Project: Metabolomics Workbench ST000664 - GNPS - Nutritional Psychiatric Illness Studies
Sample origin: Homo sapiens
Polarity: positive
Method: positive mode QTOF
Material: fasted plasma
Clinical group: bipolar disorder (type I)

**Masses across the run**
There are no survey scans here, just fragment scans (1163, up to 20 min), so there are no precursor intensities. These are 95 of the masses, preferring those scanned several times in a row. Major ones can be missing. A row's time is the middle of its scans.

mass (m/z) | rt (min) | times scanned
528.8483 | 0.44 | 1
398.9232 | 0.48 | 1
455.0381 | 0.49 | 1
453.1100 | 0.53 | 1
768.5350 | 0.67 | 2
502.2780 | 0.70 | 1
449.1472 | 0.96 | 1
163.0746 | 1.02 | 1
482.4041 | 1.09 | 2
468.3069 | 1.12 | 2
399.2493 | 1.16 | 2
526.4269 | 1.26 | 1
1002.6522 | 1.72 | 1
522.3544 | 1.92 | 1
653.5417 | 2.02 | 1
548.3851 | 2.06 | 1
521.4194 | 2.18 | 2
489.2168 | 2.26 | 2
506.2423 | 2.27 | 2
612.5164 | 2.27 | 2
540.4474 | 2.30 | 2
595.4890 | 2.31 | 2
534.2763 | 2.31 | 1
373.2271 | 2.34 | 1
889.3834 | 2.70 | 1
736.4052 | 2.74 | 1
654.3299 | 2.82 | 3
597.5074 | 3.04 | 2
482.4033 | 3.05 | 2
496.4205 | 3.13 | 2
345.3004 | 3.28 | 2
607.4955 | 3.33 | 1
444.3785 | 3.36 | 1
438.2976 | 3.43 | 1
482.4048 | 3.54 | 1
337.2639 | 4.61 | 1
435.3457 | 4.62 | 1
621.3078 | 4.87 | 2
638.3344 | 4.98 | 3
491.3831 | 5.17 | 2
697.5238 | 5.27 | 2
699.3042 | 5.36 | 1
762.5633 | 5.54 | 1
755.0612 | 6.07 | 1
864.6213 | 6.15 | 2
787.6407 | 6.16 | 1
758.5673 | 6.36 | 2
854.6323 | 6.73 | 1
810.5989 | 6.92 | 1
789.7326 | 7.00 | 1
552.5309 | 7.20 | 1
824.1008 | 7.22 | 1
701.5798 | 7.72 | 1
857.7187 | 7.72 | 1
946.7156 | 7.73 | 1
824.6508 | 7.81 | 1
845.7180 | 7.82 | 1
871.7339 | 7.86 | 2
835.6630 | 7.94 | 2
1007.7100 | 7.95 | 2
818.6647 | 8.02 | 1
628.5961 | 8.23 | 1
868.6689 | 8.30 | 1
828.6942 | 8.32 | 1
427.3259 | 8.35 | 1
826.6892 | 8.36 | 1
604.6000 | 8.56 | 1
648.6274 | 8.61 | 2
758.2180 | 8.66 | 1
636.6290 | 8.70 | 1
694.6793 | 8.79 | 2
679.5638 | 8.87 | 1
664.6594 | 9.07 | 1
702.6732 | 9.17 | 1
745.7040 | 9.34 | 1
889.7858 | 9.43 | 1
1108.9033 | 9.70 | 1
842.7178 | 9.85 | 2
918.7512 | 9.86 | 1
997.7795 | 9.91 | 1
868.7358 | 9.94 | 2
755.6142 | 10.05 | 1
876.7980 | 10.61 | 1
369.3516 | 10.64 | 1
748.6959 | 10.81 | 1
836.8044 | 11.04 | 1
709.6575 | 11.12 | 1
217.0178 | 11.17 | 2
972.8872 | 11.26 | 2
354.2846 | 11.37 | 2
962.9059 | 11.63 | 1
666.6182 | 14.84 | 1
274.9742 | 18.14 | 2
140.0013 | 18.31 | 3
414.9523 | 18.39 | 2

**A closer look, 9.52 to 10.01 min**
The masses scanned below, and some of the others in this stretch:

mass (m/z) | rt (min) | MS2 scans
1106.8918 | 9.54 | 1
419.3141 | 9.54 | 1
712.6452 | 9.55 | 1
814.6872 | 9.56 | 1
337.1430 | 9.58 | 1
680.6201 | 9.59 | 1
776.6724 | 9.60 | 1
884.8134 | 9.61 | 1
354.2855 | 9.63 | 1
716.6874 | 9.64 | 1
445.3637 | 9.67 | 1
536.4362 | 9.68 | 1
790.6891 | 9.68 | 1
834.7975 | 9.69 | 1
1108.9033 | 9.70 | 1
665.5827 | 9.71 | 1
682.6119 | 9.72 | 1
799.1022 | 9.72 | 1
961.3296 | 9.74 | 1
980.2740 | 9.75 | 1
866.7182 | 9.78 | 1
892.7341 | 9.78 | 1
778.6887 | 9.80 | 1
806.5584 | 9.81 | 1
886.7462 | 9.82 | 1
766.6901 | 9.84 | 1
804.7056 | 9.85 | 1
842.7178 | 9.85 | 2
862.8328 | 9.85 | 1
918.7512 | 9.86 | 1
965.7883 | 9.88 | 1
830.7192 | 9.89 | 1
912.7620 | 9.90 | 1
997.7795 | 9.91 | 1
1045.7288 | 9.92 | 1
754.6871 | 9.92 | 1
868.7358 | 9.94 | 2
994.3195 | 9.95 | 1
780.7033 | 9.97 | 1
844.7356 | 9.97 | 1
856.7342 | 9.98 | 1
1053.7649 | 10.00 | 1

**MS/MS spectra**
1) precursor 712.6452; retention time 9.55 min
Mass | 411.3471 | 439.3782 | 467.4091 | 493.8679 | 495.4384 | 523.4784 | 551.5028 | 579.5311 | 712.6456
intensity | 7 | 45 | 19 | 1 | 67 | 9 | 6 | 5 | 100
Level 3: TG 40:0 | C43H82O6 | [M+NH4]+.
Fragment ions:
  411.3471 C25H47O4+
  439.3782 C27H51O4+
  467.4091 C29H55O4+
  495.4384 C31H59O4+
  551.5028 C35H67O4+
  712.6456 precursor

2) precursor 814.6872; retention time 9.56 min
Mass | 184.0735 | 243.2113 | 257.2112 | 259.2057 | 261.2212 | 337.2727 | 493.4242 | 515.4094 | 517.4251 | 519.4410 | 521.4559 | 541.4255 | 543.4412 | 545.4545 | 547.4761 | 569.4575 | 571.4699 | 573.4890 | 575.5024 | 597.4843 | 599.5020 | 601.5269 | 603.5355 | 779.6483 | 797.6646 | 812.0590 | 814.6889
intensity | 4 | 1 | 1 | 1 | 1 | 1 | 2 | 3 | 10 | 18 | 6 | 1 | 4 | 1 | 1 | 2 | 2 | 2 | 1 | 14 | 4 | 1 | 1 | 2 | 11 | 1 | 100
Level 3: TG 48:5 | C51H88O6 | [M+NH4]+.
Fragment ions:
  257.2112 C15H29O3+
  261.2212 C18H29O+
  337.2727 C21H37O3+
  493.4242 C31H57O4+
  515.4094 C33H55O4+
  517.4251 C33H57O4+
  519.4410 C33H59O4+
  521.4559 C33H61O4+
  541.4255 C35H57O4+
  543.4412 C35H59O4+
  545.4545 C35H61O4+
  547.4761 C35H63O4+
  569.4575 C37H61O4+
  571.4699 C37H63O4+
  573.4890 C37H65O4+
  599.5020 C39H67O4+
  603.5355 C39H71O4+
  797.6646 C51H89O6+
  814.6889 precursor

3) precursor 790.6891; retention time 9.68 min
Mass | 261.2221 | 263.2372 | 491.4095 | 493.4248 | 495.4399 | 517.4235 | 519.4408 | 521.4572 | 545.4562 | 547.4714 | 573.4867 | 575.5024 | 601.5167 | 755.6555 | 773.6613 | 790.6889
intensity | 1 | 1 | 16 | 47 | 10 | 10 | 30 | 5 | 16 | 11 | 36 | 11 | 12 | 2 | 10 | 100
Lipid: TG 46:3 (C49H88O6, [M+NH4]+). Sum composition; the individual chains are not resolved.
Fragment ions:
  491.4095 C31H55O4+
  493.4248 C31H57O4+
  495.4399 C31H59O4+
  517.4235 C33H57O4+
  519.4408 C33H59O4+
  521.4572 C33H61O4+
  545.4562 C35H61O4+
  547.4714 C35H63O4+
  573.4867 C37H65O4+
  575.5024 C37H67O4+
  601.5167 C39H69O4+
  755.6555 C49H87O5+
  790.6889 precursor

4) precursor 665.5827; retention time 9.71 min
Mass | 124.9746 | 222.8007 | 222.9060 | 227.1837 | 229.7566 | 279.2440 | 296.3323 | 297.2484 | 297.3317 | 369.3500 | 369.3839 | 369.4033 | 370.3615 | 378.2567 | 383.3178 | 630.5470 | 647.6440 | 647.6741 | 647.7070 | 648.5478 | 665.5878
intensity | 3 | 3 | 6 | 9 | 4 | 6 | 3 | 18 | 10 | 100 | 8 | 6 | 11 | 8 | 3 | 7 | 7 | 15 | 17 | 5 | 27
Probably CE 18:2;O, C45H76O3, as [M+H]+.
Fragment ions:
  369.3500 C27H45+
  370.3615 C27H46+•
  665.5878 precursor

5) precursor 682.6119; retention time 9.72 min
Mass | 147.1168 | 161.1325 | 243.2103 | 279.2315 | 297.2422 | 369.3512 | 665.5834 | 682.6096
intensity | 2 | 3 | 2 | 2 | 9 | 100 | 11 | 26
Appears at about the same time as scan 4, and together they fit one molecule, C45H76O3, as [M+H]+ there and [M+NH4]+ here. Lipid CE 18:2;O (C45H76O3, [M+NH4]+); chains and positions are not fixed.
Fragment ions:
  297.2422 C18H33O3+
  369.3512 C27H45+
  665.5834 C45H77O3+
  682.6096 precursor

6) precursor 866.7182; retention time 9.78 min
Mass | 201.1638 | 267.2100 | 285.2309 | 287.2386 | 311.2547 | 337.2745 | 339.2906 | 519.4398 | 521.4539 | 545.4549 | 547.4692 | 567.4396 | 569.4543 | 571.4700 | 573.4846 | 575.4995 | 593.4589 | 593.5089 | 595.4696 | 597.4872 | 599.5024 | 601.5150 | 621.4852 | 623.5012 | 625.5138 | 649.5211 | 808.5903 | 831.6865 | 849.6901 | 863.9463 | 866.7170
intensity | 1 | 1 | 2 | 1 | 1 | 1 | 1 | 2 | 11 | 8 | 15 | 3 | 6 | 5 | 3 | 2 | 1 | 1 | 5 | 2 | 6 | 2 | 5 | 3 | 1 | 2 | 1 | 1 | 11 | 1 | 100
Formula only (level 4): ion C55H96NO6+; adduct uncertain.
Fragment ions:
  201.1638 C15H21+
  267.2100 C20H27+
  337.2745 C21H37O3+
  339.2906 C21H39O3+
  519.4398 C33H59O4+
  521.4539 C33H61O4+
  545.4549 C35H61O4+
  567.4396 C37H59O4+
  569.4543 C37H61O4+
  571.4700 C37H63O4+
  593.4589 C39H61O4+
  595.4696 C39H63O4+
  597.4872 C39H65O4+
  599.5024 C39H67O4+
  621.4852 C41H65O4+
  623.5012 C41H67O4+
  649.5211 C43H69O4+
  831.6865 C55H91O5+
  866.7170 precursor

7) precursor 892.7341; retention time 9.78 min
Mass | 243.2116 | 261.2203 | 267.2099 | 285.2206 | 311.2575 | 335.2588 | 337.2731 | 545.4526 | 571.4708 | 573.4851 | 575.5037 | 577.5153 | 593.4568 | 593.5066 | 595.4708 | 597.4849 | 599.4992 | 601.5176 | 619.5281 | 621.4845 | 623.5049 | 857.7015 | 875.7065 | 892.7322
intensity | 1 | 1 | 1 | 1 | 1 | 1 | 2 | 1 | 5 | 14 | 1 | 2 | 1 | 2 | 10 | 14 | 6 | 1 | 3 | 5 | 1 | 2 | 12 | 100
Formula only (level 4): ion C57H98NO6+; adduct uncertain.
Fragment ions:
  243.2116 C18H27+
  261.2203 C18H29O+
  267.2099 C20H27+
  285.2206 C20H29O+
  311.2575 C19H35O3+
  335.2588 C21H35O3+
  337.2731 C21H37O3+
  571.4708 C37H63O4+
  573.4851 C37H65O4+
  575.5037 C37H67O4+
  593.4568 C39H61O4+
  593.5066 C36H67NO5+•
  595.4708 C39H63O4+
  597.4849 C39H65O4+
  601.5176 C39H69O4+
  619.5281 C39H71O5+
  857.7015 C57H93O5+
  892.7322 precursor

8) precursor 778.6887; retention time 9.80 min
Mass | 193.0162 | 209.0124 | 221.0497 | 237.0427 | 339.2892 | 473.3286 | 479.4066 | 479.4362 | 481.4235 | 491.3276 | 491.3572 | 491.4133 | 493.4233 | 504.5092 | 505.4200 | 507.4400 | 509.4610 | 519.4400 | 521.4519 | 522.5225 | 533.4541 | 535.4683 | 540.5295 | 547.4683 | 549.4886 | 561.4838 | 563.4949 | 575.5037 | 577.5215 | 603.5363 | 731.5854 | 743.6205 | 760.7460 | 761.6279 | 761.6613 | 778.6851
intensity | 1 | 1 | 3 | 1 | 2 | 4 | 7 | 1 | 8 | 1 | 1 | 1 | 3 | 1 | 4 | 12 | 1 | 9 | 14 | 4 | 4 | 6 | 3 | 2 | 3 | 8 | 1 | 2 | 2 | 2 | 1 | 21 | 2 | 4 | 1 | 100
triacylglycerol; TG 45:2; C48H88O6; [M+NH4]+.
Fragment ions:
  339.2892 C21H39O3+
  481.4235 C30H57O4+
  491.4133 C31H55O4+
  493.4233 C31H57O4+
  507.4400 C32H59O4+
  509.4610 C32H61O4+
  519.4400 C33H59O4+
  522.5225 C34H68NO2+
  533.4541 C34H61O4+
  540.5295 C38H68O+•
  549.4886 C35H65O4+
  575.5037 C37H67O4+
  577.5215 C37H69O4+
  603.5363 C39H71O4+
  778.6851 precursor

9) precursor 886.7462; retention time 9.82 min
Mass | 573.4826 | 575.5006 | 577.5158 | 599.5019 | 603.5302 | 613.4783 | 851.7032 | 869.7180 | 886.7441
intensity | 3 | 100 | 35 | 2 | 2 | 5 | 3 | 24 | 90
Tentative composition C55H100NO7+.
Fragment ions:
  575.5006 C37H67O4+
  886.7441 precursor

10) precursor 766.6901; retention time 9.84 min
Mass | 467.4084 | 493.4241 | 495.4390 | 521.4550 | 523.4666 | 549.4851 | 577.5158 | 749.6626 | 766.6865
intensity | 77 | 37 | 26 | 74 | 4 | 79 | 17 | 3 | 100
Lipid: TG 44:1 (C47H88O6, [M+NH4]+). Sum composition; the individual chains are not resolved.
Fragment ions:
  467.4084 C29H55O4+
  493.4241 C31H57O4+
  495.4390 C31H59O4+
  521.4550 C33H61O4+
  549.4851 C35H65O4+
  766.6865 precursor

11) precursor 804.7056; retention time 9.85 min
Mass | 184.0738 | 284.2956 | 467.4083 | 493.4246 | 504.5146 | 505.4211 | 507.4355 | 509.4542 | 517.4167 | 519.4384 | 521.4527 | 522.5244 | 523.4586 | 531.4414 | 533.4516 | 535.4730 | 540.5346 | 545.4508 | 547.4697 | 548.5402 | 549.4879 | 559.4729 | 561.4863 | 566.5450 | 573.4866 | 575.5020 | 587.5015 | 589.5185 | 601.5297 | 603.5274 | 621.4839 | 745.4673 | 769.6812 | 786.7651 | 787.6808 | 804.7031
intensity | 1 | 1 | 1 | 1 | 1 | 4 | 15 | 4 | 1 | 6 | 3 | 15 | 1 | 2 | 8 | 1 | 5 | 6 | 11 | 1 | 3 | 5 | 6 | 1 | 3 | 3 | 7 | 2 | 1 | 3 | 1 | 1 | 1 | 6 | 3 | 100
The ion is C50H94NO6+. Class: Glycerolipids.
Fragment ions:
  284.2956 C18H38NO+
  467.4083 C29H55O4+
  493.4246 C31H57O4+
  504.5146 C34H66NO+
  509.4542 C32H61O4+
  519.4384 C33H59O4+
  522.5244 C34H68NO2+
  531.4414 C34H59O4+
  535.4730 C34H63O4+
  540.5346 C34H70NO3+
  547.4697 C35H63O4+
  548.5402 C36H70NO2+
  549.4879 C35H65O4+
  559.4729 C36H63O4+
  561.4863 C36H65O4+
  573.4866 C37H65O4+
  575.5020 C37H67O4+
  587.5015 C38H67O4+
  589.5185 C38H69O4+
  603.5274 C38H69NO4+•
  787.6808 C50H91O6+
  804.7031 precursor

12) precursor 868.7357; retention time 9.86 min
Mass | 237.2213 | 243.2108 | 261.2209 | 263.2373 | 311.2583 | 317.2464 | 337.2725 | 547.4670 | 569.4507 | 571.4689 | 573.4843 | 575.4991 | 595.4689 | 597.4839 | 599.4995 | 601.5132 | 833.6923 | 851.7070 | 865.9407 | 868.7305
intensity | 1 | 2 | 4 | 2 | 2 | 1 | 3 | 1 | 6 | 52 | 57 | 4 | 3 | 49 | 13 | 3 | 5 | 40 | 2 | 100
Formula only (level 4): ion C55H98NO6+; adduct uncertain.
Fragment ions:
  261.2209 C18H29O+
  311.2583 C19H35O3+
  337.2725 C21H37O3+
  868.7305 precursor

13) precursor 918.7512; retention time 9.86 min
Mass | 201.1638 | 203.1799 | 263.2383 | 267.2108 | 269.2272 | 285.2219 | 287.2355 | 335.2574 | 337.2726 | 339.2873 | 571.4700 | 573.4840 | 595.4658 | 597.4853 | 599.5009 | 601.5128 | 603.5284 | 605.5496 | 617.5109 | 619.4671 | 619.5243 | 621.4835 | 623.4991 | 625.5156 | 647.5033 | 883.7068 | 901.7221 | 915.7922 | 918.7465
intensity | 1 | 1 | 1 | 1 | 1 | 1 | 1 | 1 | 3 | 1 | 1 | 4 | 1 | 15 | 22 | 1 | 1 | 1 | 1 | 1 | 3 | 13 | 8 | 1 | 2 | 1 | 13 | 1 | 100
Level 4: C59H100NO6+.
Fragment ions:
  285.2219 C20H29O+
  337.2726 C21H37O3+
  571.4700 C37H63O4+
  597.4853 C39H65O4+
  599.5009 C39H67O4+
  617.5109 C39H69O5+
  647.5033 C43H67O4+
  918.7465 precursor

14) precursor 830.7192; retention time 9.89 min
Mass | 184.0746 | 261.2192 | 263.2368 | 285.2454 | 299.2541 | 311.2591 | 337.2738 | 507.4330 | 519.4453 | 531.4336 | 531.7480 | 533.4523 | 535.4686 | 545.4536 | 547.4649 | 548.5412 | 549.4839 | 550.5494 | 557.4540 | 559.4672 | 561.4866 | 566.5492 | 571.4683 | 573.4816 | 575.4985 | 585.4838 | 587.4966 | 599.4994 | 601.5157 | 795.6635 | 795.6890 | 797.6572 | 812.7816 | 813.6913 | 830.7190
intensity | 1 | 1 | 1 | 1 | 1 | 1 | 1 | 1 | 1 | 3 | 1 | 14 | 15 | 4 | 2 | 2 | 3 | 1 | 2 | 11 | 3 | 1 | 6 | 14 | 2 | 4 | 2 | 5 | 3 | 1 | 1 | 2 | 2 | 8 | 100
Precursor ion composition C52H96NO6+; no structure assigned.
Fragment ions:
  263.2368 C18H31O+
  311.2591 C19H35O3+
  337.2738 C21H37O3+
  519.4453 C33H59O4+
  548.5412 C36H70NO2+
  557.4540 C36H61O4+
  561.4866 C36H65O4+
  566.5492 C36H72NO3+
  795.6890 C52H91O5+
  830.7190 precursor

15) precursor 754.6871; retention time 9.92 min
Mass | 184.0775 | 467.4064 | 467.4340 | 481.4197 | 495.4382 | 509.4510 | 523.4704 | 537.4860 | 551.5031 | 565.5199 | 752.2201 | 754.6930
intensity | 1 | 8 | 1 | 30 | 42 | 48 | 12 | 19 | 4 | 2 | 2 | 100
Lipid: TG 43:0 (C46H88O6, [M+NH4]+).
Fragment ions:
  523.4704 C33H63O4+
  537.4860 C34H65O4+
  551.5031 C35H67O4+
  754.6930 precursor

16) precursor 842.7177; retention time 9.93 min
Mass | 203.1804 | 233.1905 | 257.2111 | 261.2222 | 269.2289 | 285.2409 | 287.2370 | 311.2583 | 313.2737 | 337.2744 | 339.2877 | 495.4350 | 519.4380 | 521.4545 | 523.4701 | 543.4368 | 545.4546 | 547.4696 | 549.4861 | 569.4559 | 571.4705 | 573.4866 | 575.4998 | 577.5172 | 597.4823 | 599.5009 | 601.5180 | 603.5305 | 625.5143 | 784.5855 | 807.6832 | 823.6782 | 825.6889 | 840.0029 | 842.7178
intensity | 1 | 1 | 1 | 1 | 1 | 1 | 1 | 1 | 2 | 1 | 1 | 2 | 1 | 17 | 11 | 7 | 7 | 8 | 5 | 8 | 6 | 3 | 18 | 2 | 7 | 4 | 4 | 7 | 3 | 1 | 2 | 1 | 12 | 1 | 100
Formula only (level 4): ion C53H96NO6+; adduct uncertain.
Fragment ions:
  233.1905 C16H25O+
  261.2222 C18H29O+
  269.2289 C20H29+
  287.2370 C20H31O+
  313.2737 C19H37O3+
  339.2877 C21H39O3+
  521.4545 C33H61O4+
  523.4701 C33H63O4+
  545.4546 C35H61O4+
  547.4696 C35H63O4+
  549.4861 C35H65O4+
  569.4559 C37H61O4+
  571.4705 C37H63O4+
  573.4866 C37H65O4+
  577.5172 C37H69O4+
  599.5009 C39H67O4+
  601.5180 C39H69O4+
  807.6832 C53H91O5+
  842.7178 precursor

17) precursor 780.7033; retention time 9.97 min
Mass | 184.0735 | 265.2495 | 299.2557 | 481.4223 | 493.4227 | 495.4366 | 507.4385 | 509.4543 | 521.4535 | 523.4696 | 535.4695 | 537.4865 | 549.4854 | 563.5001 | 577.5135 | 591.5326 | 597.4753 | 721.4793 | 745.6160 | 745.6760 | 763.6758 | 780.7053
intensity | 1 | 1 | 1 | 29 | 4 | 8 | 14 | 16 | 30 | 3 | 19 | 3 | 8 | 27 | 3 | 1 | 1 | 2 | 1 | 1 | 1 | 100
triacylglycerol; TG 45:1; C48H90O6; [M+NH4]+.
Fragment ions:
  493.4227 C31H57O4+
  507.4385 C32H59O4+
  509.4543 C32H61O4+
  523.4696 C33H63O4+
  535.4695 C34H63O4+
  537.4865 C34H65O4+
  549.4854 C35H65O4+
  780.7053 precursor

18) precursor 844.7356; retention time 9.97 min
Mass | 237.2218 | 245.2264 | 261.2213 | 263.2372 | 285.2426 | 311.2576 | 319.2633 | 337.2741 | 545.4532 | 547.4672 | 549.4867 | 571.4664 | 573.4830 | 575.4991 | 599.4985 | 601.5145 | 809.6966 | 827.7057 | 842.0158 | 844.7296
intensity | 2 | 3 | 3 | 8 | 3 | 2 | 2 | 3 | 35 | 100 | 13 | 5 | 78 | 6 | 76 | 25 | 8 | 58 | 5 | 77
The ion is best explained as C53H98NO6+.
Fragment ions:
  263.2372 C18H31O+
  549.4867 C35H65O4+

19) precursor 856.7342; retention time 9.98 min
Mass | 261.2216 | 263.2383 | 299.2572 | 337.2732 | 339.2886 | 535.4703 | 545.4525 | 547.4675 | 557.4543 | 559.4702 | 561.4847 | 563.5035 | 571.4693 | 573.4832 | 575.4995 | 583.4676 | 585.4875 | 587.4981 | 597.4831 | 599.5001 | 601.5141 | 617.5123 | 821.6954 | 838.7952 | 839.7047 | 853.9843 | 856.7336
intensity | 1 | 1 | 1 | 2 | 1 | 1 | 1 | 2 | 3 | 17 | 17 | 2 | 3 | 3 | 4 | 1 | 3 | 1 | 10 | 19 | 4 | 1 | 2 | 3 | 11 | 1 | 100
Precursor ion composition C54H98NO6+; no structure assigned.
Fragment ions:
  261.2216 C18H29O+
  263.2383 C18H31O+
  337.2732 C21H37O3+
  535.4703 C34H63O4+
  557.4543 C36H61O4+
  559.4702 C36H63O4+
  563.5035 C36H67O4+
  571.4693 C37H63O4+
  585.4875 C38H65O4+
  617.5123 C39H69O5+
  856.7336 precursor

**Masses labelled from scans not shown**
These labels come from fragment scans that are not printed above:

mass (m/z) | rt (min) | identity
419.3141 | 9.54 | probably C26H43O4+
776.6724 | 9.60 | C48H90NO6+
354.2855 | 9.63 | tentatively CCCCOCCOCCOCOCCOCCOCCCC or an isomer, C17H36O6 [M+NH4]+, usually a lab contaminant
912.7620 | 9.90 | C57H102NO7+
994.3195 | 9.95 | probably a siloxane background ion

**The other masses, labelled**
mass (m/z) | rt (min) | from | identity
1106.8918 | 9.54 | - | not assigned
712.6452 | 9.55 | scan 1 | TG 40:0, C43H82O6 [M+NH4]+
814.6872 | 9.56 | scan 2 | TG 48:5, C51H88O6 [M+NH4]+
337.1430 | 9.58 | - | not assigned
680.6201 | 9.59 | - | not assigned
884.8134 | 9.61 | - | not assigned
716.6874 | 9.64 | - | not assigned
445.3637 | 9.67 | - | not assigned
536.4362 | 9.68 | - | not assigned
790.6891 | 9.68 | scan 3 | TG 46:3, C49H88O6 [M+NH4]+
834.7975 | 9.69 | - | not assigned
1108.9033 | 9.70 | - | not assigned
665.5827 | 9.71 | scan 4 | likely CE 18:2;O, C45H76O3 [M+H]+
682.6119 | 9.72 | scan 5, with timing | probably [M+NH4]+ of the molecule that gives 665.5827 (likely CE 18:2;O)
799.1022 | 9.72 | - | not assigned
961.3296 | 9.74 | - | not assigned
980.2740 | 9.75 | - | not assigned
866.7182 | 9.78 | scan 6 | C55H96NO6+
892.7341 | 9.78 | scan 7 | C57H98NO6+
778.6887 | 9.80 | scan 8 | TG 45:2, C48H88O6 [M+NH4]+
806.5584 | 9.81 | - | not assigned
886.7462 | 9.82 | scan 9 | tentatively C55H100NO7+
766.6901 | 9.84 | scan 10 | TG 44:1, C47H88O6 [M+NH4]+
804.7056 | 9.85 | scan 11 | C50H94NO6+
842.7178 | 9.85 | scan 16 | C53H96NO6+
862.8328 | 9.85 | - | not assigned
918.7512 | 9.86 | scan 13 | C59H100NO6+
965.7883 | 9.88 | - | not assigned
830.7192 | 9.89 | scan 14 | C52H96NO6+
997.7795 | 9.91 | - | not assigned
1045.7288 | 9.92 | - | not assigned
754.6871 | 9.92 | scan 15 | TG 43:0, C46H88O6 [M+NH4]+
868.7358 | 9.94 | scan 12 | C55H98NO6+
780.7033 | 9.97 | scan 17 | TG 45:1, C48H90O6 [M+NH4]+
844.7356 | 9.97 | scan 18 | C53H98NO6+
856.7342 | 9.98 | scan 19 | C54H98NO6+
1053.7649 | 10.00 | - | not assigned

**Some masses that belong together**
- At 9.71 min, 2 masses probably come from one molecule, likely CE 18:2;O (C45H76O3): 665.5827 [M+H]+ and 682.6119 [M+NH4]+.